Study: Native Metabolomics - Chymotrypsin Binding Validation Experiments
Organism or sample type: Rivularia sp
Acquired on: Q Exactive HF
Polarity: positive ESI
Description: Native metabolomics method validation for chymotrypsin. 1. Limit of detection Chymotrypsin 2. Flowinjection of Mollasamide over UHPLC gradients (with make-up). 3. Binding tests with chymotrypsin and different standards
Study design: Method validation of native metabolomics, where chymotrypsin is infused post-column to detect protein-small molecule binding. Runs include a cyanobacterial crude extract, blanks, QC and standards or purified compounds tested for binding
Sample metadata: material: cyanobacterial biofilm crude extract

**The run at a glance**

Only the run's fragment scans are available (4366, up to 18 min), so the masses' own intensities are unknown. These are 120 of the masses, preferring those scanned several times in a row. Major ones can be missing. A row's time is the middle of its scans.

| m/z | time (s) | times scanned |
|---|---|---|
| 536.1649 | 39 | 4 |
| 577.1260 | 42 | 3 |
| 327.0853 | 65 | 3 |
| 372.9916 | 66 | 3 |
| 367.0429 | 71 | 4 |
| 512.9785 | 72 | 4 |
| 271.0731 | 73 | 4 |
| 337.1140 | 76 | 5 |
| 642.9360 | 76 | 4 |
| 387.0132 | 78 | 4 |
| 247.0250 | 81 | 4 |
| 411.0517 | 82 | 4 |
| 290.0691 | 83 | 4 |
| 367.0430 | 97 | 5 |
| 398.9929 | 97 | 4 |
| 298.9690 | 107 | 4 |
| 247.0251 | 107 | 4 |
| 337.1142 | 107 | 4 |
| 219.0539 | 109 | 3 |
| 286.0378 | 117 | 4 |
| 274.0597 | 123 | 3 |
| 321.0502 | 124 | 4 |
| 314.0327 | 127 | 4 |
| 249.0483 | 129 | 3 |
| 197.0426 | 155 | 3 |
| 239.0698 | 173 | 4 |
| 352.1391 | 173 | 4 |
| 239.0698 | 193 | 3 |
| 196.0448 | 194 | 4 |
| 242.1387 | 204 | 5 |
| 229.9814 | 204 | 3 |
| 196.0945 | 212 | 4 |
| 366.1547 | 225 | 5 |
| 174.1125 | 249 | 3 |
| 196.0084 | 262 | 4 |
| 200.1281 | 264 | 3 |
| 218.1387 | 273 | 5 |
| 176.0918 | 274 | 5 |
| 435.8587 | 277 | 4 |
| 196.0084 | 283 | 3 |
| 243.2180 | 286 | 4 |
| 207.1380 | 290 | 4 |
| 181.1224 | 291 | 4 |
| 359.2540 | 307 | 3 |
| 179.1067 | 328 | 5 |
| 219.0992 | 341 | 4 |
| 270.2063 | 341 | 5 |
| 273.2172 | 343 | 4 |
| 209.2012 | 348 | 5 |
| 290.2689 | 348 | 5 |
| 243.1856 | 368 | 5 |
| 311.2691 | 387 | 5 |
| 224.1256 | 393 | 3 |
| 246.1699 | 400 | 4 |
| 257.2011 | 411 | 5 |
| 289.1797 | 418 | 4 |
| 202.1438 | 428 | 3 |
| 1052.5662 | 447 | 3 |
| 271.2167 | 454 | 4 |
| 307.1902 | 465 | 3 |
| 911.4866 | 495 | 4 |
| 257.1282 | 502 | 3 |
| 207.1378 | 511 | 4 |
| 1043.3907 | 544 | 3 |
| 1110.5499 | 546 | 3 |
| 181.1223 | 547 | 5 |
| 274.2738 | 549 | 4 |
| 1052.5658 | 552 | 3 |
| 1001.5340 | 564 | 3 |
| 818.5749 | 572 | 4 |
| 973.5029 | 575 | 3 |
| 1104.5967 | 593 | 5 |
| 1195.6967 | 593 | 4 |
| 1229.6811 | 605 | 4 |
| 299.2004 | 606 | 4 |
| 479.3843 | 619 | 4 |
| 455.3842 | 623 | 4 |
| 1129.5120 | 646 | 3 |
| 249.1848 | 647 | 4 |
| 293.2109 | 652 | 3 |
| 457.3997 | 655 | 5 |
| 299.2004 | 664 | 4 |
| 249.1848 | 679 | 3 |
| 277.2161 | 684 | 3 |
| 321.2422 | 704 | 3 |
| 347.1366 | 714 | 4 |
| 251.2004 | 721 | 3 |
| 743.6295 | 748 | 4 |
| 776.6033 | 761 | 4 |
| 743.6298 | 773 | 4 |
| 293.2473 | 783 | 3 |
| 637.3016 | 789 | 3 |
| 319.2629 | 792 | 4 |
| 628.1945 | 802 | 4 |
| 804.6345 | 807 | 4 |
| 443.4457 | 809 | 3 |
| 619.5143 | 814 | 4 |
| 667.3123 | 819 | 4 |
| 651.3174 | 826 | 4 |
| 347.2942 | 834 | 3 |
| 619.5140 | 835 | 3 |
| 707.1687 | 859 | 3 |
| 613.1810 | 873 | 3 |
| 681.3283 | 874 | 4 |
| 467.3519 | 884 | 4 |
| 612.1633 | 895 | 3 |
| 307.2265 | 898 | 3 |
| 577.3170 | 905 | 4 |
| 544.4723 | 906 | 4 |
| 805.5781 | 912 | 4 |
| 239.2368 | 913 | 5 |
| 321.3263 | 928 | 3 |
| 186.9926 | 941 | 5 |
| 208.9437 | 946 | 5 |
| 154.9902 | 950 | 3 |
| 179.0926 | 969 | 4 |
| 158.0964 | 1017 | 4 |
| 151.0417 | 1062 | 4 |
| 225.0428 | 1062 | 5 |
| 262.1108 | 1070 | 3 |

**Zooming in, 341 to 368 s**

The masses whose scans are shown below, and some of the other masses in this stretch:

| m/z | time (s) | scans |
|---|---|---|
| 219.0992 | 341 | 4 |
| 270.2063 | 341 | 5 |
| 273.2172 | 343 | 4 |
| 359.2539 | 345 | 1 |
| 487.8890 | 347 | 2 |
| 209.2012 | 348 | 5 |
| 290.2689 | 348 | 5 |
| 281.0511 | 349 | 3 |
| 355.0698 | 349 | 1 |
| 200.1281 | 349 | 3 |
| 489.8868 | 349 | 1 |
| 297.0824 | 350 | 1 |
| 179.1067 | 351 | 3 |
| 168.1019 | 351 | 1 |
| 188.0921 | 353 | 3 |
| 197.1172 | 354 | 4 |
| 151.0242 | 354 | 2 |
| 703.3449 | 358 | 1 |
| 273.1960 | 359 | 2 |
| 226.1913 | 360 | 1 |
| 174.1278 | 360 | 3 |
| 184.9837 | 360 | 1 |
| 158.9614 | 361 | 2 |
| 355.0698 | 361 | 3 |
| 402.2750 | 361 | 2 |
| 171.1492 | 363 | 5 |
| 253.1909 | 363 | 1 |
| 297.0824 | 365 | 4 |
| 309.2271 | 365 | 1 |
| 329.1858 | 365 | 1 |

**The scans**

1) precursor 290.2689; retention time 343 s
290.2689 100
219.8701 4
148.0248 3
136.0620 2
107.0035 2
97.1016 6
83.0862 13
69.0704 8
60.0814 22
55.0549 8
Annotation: Likely formula C16H36NO3 ([M]+, ion C16H36NO3+).
Ranked candidates for C16H36NO3 [M]+:
  C[N+](C)(C)CCCCCCCCCCOCC(O)CO (in silico) 15%
  C[N+](C)(C)CC(O)COCCCCCCCCCCO (in silico) 8%
  something else 77%
Assigned peaks:
  m/z 55.0549 C4H7+
  m/z 60.0814 C3H10N+
  m/z 69.0704 C5H9+
  m/z 83.0862 C6H11+
  m/z 97.1016 C7H13+
  m/z 290.2689 precursor

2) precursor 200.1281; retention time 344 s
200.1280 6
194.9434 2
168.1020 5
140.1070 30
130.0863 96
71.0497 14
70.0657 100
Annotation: The ion is C10H18NO3+.
Assigned peaks:
  m/z 70.0657 C4H8N+
  m/z 71.0497 C4H7O+
  m/z 130.0863 C6H12NO2+ (C4H6O lost)
  m/z 140.1070 C8H14NO+ (C2H4O2 lost)
  m/z 168.1020 C9H14NO2+ (CH4O lost)
  m/z 200.1280 precursor

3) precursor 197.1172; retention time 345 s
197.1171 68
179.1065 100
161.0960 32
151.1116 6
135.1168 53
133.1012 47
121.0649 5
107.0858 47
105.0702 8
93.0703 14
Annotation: Neutral formula C11H16O3 ([M+H]+); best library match Loliolide, SMILES CC1(C)CC(O)CC2(C)OC(=O)C=C12.
Assigned peaks:
  m/z 93.0703 C7H9+
  m/z 105.0702 C8H9+ (C3H8O3 lost)
  m/z 107.0858 C8H11+ (C3H6O3 lost)
  m/z 121.0649 C8H9O+ (C3H8O2 lost)
  m/z 133.1012 C10H13+ (CH2O2 + H2O lost)
  m/z 135.1168 C10H15+ (CH2O3 lost)
  m/z 151.1116 C10H15O+ (CH2O2 lost)
  m/z 161.0960 C11H13O+ (2 H2O lost)
  m/z 179.1065 C11H15O2+ (H2O lost)
  m/z 197.1171 precursor

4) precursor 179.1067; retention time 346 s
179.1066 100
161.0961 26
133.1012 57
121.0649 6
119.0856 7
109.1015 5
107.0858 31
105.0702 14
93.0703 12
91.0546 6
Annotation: The ion is C11H15O2+.
Assigned peaks:
  m/z 91.0546 C7H7+ (C4H8O2 lost)
  m/z 93.0703 C7H9+ (C4H6O2 lost)
  m/z 105.0702 C8H9+ (C3H6O2 lost)
  m/z 107.0858 C8H11+ (C3H4O2 lost)
  m/z 109.1015 C8H13+ (C3H2O2 lost)
  m/z 119.0856 C9H11+ (C2H4O2 lost)
  m/z 121.0649 C8H9O+ (C3H6O lost)
  m/z 133.1012 C10H13+ (CH2O2 lost)
  m/z 161.0961 C11H13O+ (H2O lost)
  m/z 179.1066 precursor

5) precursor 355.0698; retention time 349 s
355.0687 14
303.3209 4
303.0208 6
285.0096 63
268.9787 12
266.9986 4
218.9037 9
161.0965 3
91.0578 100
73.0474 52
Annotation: Reads as siloxane background ion.

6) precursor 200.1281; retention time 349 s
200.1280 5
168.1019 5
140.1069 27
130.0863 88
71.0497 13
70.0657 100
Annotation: Likely formula C10H17NO3 ([M+H]+, ion C10H18NO3+).
Assigned peaks:
  m/z 70.0657 C4H8N+
  m/z 71.0497 C4H7O+
  m/z 130.0863 C6H12NO2+ (C4H6O lost)
  m/z 140.1069 C8H14NO+ (C2H4O2 lost)
  m/z 168.1019 C9H14NO2+ (CH4O lost)
  m/z 200.1280 precursor

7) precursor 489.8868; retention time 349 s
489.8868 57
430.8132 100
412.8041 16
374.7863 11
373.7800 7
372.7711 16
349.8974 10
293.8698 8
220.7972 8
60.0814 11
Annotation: Reads as inorganic or metal-containing ion.

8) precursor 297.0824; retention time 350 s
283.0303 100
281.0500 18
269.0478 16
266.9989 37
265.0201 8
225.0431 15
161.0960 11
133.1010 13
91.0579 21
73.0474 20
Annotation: Reads as iron adduct ion (FeC10H25O4S+).

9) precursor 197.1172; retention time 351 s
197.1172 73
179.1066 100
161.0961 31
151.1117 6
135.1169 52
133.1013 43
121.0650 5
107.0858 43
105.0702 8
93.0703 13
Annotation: Level 2: Loliolide | C11H16O3 | [M+H]+ | CC1(C)CC(O)CC2(C)OC(=O)C=C12.
Assigned peaks:
  m/z 93.0703 C7H9+
  m/z 105.0702 C8H9+ (C3H8O3 lost)
  m/z 107.0858 C8H11+ (C3H6O3 lost)
  m/z 121.0650 C8H9O+ (C3H8O2 lost)
  m/z 133.1013 C10H13+ (CH2O2 + H2O lost)
  m/z 135.1169 C10H15+ (CH2O3 lost)
  m/z 151.1117 C10H15O+ (CH2O2 lost)
  m/z 161.0961 C11H13O+ (2 H2O lost)
  m/z 179.1066 C11H15O2+ (H2O lost)
  m/z 197.1172 precursor

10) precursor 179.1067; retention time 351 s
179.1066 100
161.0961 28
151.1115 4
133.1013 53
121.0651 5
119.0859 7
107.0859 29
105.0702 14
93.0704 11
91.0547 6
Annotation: The ion is C11H15O2+.
Assigned peaks:
  m/z 91.0547 C7H7+ (C4H8O2 lost)
  m/z 93.0704 C7H9+ (C4H6O2 lost)
  m/z 105.0702 C8H9+ (C3H6O2 lost)
  m/z 107.0859 C8H11+ (C3H4O2 lost)
  m/z 119.0859 C9H11+ (C2H4O2 lost)
  m/z 121.0651 C8H9O+ (C3H6O lost)
  m/z 133.1013 C10H13+ (CH2O2 lost)
  m/z 151.1115 C10H15O+ (CO lost)
  m/z 161.0961 C11H13O+ (H2O lost)
  m/z 179.1066 precursor

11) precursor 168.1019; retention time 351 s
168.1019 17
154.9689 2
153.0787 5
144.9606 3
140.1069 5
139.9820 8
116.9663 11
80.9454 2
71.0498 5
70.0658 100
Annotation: Likely formula C9H13NO2 ([M+H]+, ion C9H14NO2+).
Assigned peaks:
  m/z 70.0658 C4H8N+ (C5H6O2 lost)
  m/z 71.0498 C4H7O+ (C5H7NO lost)
  m/z 140.1069 C8H14NO+ (CO lost)
  m/z 168.1019 precursor

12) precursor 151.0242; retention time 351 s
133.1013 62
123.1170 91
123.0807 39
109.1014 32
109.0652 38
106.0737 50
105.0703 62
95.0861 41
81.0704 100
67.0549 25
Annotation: No confident match or formula.

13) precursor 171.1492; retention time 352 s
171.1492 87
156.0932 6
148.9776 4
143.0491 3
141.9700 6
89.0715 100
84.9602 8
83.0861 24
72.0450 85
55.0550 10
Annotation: Likely formula C9H18N2O ([M+H]+, ion C9H19N2O+).
Ranked candidates for C9H18N2O [M+H]+:
  3-Cyclohexyl-1,1-dimethylurea, CN(C)C(=O)NC1CCCCC1 23%
  something else 77%
Assigned peaks:
  m/z 55.0550 C4H7+
  m/z 72.0450 C3H6NO+ (C6H13N lost)
  m/z 83.0861 C6H11+ (C3H8N2O lost)
  m/z 89.0715 C3H9N2O+ (C6H10 lost)
  m/z 171.1492 precursor

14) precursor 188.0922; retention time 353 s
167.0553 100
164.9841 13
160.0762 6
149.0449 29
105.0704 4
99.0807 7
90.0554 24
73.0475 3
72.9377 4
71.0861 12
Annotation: Reads as siloxane background ion.

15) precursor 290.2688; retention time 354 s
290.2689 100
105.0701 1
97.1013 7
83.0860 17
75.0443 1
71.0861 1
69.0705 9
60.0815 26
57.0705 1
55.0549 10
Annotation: Likely formula C16H36NO3 ([M]+, ion C16H36NO3+).
Ranked candidates for C16H36NO3 [M]+:
  C[N+](C)(C)CCCCCCCCCCOCC(O)CO (in silico) 15%
  C[N+](C)(C)CC(O)COCCCCCCCCCCO (in silico) 8%
  something else 77%
Assigned peaks:
  m/z 55.0549 C4H7+
  m/z 57.0705 C4H9+
  m/z 60.0815 C3H10N+
  m/z 69.0705 C5H9+
  m/z 71.0861 C5H11+
  m/z 75.0443 C3H7O2+
  m/z 83.0860 C6H11+
  m/z 97.1013 C7H13+
  m/z 105.0701 C8H9+
  m/z 290.2689 precursor

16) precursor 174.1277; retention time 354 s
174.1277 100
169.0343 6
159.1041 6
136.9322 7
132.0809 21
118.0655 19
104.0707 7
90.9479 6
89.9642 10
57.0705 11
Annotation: [M+H]+ of C12H15N; best candidate, uncertain: 2,2,4-Trimethyl-1,2-dihydroquinoline, CC1=CC(C)(C)Nc2ccccc21.

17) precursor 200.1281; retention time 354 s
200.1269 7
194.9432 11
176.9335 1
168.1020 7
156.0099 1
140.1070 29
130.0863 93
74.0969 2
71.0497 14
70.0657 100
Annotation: The ion is C10H18NO3+.
Assigned peaks:
  m/z 70.0657 C4H8N+
  m/z 71.0497 C4H7O+
  m/z 130.0863 C6H12NO2+ (C4H6O lost)
  m/z 140.1070 C8H14NO+ (C2H4O2 lost)
  m/z 168.1020 C9H14NO2+ (CH4O lost)
  m/z 200.1269 precursor

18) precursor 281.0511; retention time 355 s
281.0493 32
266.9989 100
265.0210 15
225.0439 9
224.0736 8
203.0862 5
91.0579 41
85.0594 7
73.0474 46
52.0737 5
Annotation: Reads as siloxane background ion.

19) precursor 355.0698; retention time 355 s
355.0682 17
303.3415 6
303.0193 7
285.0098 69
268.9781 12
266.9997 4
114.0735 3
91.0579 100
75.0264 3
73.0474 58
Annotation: Reads as siloxane background ion.

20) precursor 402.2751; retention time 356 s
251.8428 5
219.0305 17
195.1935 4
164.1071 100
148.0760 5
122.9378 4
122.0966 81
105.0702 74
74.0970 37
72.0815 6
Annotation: Candidate ion formulas, none certain: C23H36N3O3+, score 0.83. The first would be C23H35N3O3 as [M+H]+. Assuming C23H36N3O3+: assigned ions: 164.1071 C10H14NO+, 148.0760 C9H10NO+, 122.0966 C8H12N+, 105.0702 C8H9+, 74.0970 C4H12N+, 72.0815 C4H10N+.

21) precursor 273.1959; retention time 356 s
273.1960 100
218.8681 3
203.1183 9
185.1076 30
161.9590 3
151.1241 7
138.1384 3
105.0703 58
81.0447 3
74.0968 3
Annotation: The ion is C17H25N2O+.
Assigned peaks:
  m/z 74.0968 C4H12N+
  m/z 81.0447 C4H5N2+
  m/z 105.0703 C8H9+
  m/z 151.1241 C9H15N2+
  m/z 185.1076 C12H13N2+ (C5H12O lost)
  m/z 203.1183 C12H15N2O+ (C5H10 lost)
  m/z 273.1960 precursor

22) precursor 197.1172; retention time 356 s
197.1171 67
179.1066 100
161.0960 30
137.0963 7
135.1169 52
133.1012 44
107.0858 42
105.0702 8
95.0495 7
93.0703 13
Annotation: C11H16O3, seen as [M+H]+. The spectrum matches Loliolide, CC1(C)CC(O)CC2(C)OC(=O)C=C12 (MSI level 2).
Assigned peaks:
  m/z 93.0703 C7H9+
  m/z 95.0495 C6H7O+
  m/z 105.0702 C8H9+ (C3H8O3 lost)
  m/z 107.0858 C8H11+ (C3H6O3 lost)
  m/z 133.1012 C10H13+ (CH2O2 + H2O lost)
  m/z 135.1169 C10H15+ (CH2O3 lost)
  m/z 137.0963 C9H13O+ (C2H4O2 lost)
  m/z 161.0960 C11H13O+ (2 H2O lost)
  m/z 179.1066 C11H15O2+ (H2O lost)
  m/z 197.1171 precursor

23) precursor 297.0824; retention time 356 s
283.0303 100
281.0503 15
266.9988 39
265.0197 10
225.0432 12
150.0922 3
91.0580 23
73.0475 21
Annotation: Reads as iron adduct ion (FeC10H25O4S+).

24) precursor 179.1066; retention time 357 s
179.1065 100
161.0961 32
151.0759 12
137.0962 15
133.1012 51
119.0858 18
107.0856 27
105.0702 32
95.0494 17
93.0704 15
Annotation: The ion is C11H15O2+.
Assigned peaks:
  m/z 93.0704 C7H9+ (C4H6O2 lost)
  m/z 95.0494 C6H7O+ (C5H8O lost)
  m/z 105.0702 C8H9+ (C3H6O2 lost)
  m/z 107.0856 C8H11+ (C3H4O2 lost)
  m/z 119.0858 C9H11+ (C2H4O2 lost)
  m/z 133.1012 C10H13+ (CH2O2 lost)
  m/z 137.0962 C9H13O+ (C2H2O lost)
  m/z 151.0759 C9H11O2+ (C2H4 lost)
  m/z 161.0961 C11H13O+ (H2O lost)
  m/z 179.1065 precursor

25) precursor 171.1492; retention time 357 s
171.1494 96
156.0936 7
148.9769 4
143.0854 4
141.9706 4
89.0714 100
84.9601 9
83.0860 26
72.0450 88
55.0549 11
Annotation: Likely formula C9H18N2O ([M+H]+, ion C9H19N2O+).
Ranked candidates for C9H18N2O [M+H]+:
  3-Cyclohexyl-1,1-dimethylurea, CN(C)C(=O)NC1CCCCC1 23%
  something else 77%
Assigned peaks:
  m/z 55.0549 C4H7+
  m/z 72.0450 C3H6NO+ (C6H13N lost)
  m/z 83.0860 C6H11+ (C3H8N2O lost)
  m/z 89.0714 C3H9N2O+ (C6H10 lost)
  m/z 171.1494 precursor

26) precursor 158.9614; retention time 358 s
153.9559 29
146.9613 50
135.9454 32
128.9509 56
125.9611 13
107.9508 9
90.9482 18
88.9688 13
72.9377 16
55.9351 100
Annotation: Reads as salt cluster ion.

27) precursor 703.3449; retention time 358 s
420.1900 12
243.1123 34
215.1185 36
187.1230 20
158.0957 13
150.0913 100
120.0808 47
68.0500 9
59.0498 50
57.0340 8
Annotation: Fragments with one fitting formula: 150.0913 C9H12NO+, 120.0808 C8H10N+, 68.0500 C4H6N+, 59.0498 C3H7O+, 57.0340 C3H5O+. Possible markers: 120.0808 (phenylalanine immonium).

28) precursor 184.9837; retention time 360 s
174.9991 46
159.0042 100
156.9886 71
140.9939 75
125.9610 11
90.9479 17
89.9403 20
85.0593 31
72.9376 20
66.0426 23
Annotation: Precursor loses CO to 156.9886, CO2 to 140.9939.

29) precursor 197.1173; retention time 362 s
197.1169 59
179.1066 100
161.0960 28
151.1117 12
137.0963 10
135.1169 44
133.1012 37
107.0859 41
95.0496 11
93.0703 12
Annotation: C11H16O3, seen as [M+H]+. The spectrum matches Loliolide, CC1(C)CC(O)CC2(C)OC(=O)C=C12 (MSI level 2).
Assigned peaks:
  m/z 93.0703 C7H9+
  m/z 95.0496 C6H7O+
  m/z 107.0859 C8H11+ (C3H6O3 lost)
  m/z 133.1012 C10H13+ (CH2O2 + H2O lost)
  m/z 135.1169 C10H15+ (CH2O3 lost)
  m/z 137.0963 C9H13O+ (C2H4O2 lost)
  m/z 151.1117 C10H15O+ (CH2O2 lost)
  m/z 161.0960 C11H13O+ (2 H2O lost)
  m/z 179.1066 C11H15O2+ (H2O lost)
  m/z 197.1169 precursor

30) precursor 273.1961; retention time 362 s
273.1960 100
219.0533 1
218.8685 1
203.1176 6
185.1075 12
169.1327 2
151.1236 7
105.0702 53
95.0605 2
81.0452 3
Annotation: The ion is C17H25N2O+.
Assigned peaks:
  m/z 81.0452 C4H5N2+
  m/z 95.0605 C5H7N2+
  m/z 105.0702 C8H9+
  m/z 151.1236 C9H15N2+
  m/z 185.1075 C12H13N2+ (C5H12O lost)
  m/z 203.1176 C12H15N2O+ (C5H10 lost)
  m/z 273.1960 precursor

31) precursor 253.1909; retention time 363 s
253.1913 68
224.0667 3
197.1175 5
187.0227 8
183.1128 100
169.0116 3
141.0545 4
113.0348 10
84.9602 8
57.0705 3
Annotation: Best ion formula, uncertain: C14H25N2O2+.
Ranked candidates for C14H24N2O2 [M+H]+:
  3,6-bis(3-methylbutoxy)pyridazine, CC(C)CCOc1ccc(OCCC(C)C)nn1 10%
  something else 90%
Assigned peaks:
  m/z 113.0348 C4H5N2O2+
  m/z 183.1128 C9H15N2O2+ (C5H10 lost)
  m/z 253.1913 precursor

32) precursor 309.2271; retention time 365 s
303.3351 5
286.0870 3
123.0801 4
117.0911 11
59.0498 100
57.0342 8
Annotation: Likely formula C15H32O6 ([M+H]+, ion C15H33O6+).
Ranked candidates for C15H32O6 [M+H]+:
  PPG (5), CC(O)COC(C)COC(C)COC(C)COC(C)CO 28%
  CC(O)COCC(C)OC(C)COCC(C)OC(C)CO 8%
  CC(O)COC(C)COCC(C)OCC(C)OCC(C)O 4%
  OCCCOCCCOCCCOCCCOCCCO 3%
  something else 57%
Assigned peaks:
  m/z 57.0342 C3H5O+
  m/z 59.0498 C3H7O+
  m/z 117.0911 C6H13O2+

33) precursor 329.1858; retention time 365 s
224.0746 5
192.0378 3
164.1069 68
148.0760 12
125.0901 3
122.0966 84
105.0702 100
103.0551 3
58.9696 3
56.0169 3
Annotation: The ion is C19H25N2O3+.
Assigned peaks:
  m/z 105.0702 C8H9+
  m/z 122.0966 C8H12N+
  m/z 148.0760 C9H10NO+
  m/z 164.1069 C10H14NO+

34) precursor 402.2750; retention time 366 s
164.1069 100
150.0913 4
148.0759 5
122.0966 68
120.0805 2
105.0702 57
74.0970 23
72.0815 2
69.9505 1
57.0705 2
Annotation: Candidate ion formulas, none certain: C23H36N3O3+, score 0.89. The first would be C23H35N3O3 as [M+H]+. Assuming C23H36N3O3+: fragments: 164.1069 C10H14NO+, 150.0913 C9H12NO+, 148.0759 C9H10NO+, 122.0966 C8H12N+, 105.0702 C8H9+, 74.0970 C4H12N+.

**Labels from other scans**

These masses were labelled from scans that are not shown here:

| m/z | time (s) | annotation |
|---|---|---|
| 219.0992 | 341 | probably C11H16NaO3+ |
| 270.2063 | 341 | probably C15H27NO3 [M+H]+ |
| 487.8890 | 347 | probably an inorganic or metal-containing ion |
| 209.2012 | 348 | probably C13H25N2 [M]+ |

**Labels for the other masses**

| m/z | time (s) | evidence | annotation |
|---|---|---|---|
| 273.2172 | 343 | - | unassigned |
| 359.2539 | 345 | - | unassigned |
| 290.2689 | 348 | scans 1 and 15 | probably C16H36NO3 [M]+ |
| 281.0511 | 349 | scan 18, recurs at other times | probably a siloxane background ion (perhaps background, or a peak's tail) |
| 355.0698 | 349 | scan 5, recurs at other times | probably a siloxane background ion (perhaps background, or a peak's tail) |
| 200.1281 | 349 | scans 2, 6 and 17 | probably C10H17NO3 [M+H]+ |
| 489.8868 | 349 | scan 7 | probably an inorganic or metal-containing ion |
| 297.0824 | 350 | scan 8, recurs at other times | probably an iron adduct ion (perhaps background, or a peak's tail) |
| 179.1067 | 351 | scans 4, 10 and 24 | C11H15O2+ |
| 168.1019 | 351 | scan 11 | probably C9H13NO2 [M+H]+ |
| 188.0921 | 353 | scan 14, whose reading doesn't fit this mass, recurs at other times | unassigned (perhaps background, or a peak's tail) |
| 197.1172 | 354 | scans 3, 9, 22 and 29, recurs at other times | putatively Loliolide, C11H16O3 [M+H]+ (perhaps background, or a peak's tail) |
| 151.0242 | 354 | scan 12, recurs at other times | unassigned (perhaps background, or a peak's tail) |
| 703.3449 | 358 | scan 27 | unassigned |
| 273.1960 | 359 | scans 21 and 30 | C17H25N2O+ |
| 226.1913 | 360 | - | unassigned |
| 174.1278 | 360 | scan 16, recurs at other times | tentatively 2,2,4-Trimethyl-1,2-dihydroquinoline, C12H15N [M+H]+, usually a lab contaminant (perhaps background, or a peak's tail) |
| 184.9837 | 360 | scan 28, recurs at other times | unassigned (perhaps background, or a peak's tail) |
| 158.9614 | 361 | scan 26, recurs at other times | probably a salt cluster ion (perhaps background, or a peak's tail) |
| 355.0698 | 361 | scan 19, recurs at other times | probably a siloxane background ion (perhaps background, or a peak's tail) |
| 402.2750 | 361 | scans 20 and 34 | unassigned |
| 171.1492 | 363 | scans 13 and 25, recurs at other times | probably C9H18N2O [M+H]+ (perhaps background, or a peak's tail) |
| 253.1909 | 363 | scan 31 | tentatively C14H25N2O2+ |
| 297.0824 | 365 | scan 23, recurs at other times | probably an iron adduct ion (perhaps background, or a peak's tail) |
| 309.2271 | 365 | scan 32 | probably C15H32O6 [M+H]+ |
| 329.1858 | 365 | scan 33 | C19H25N2O3+ |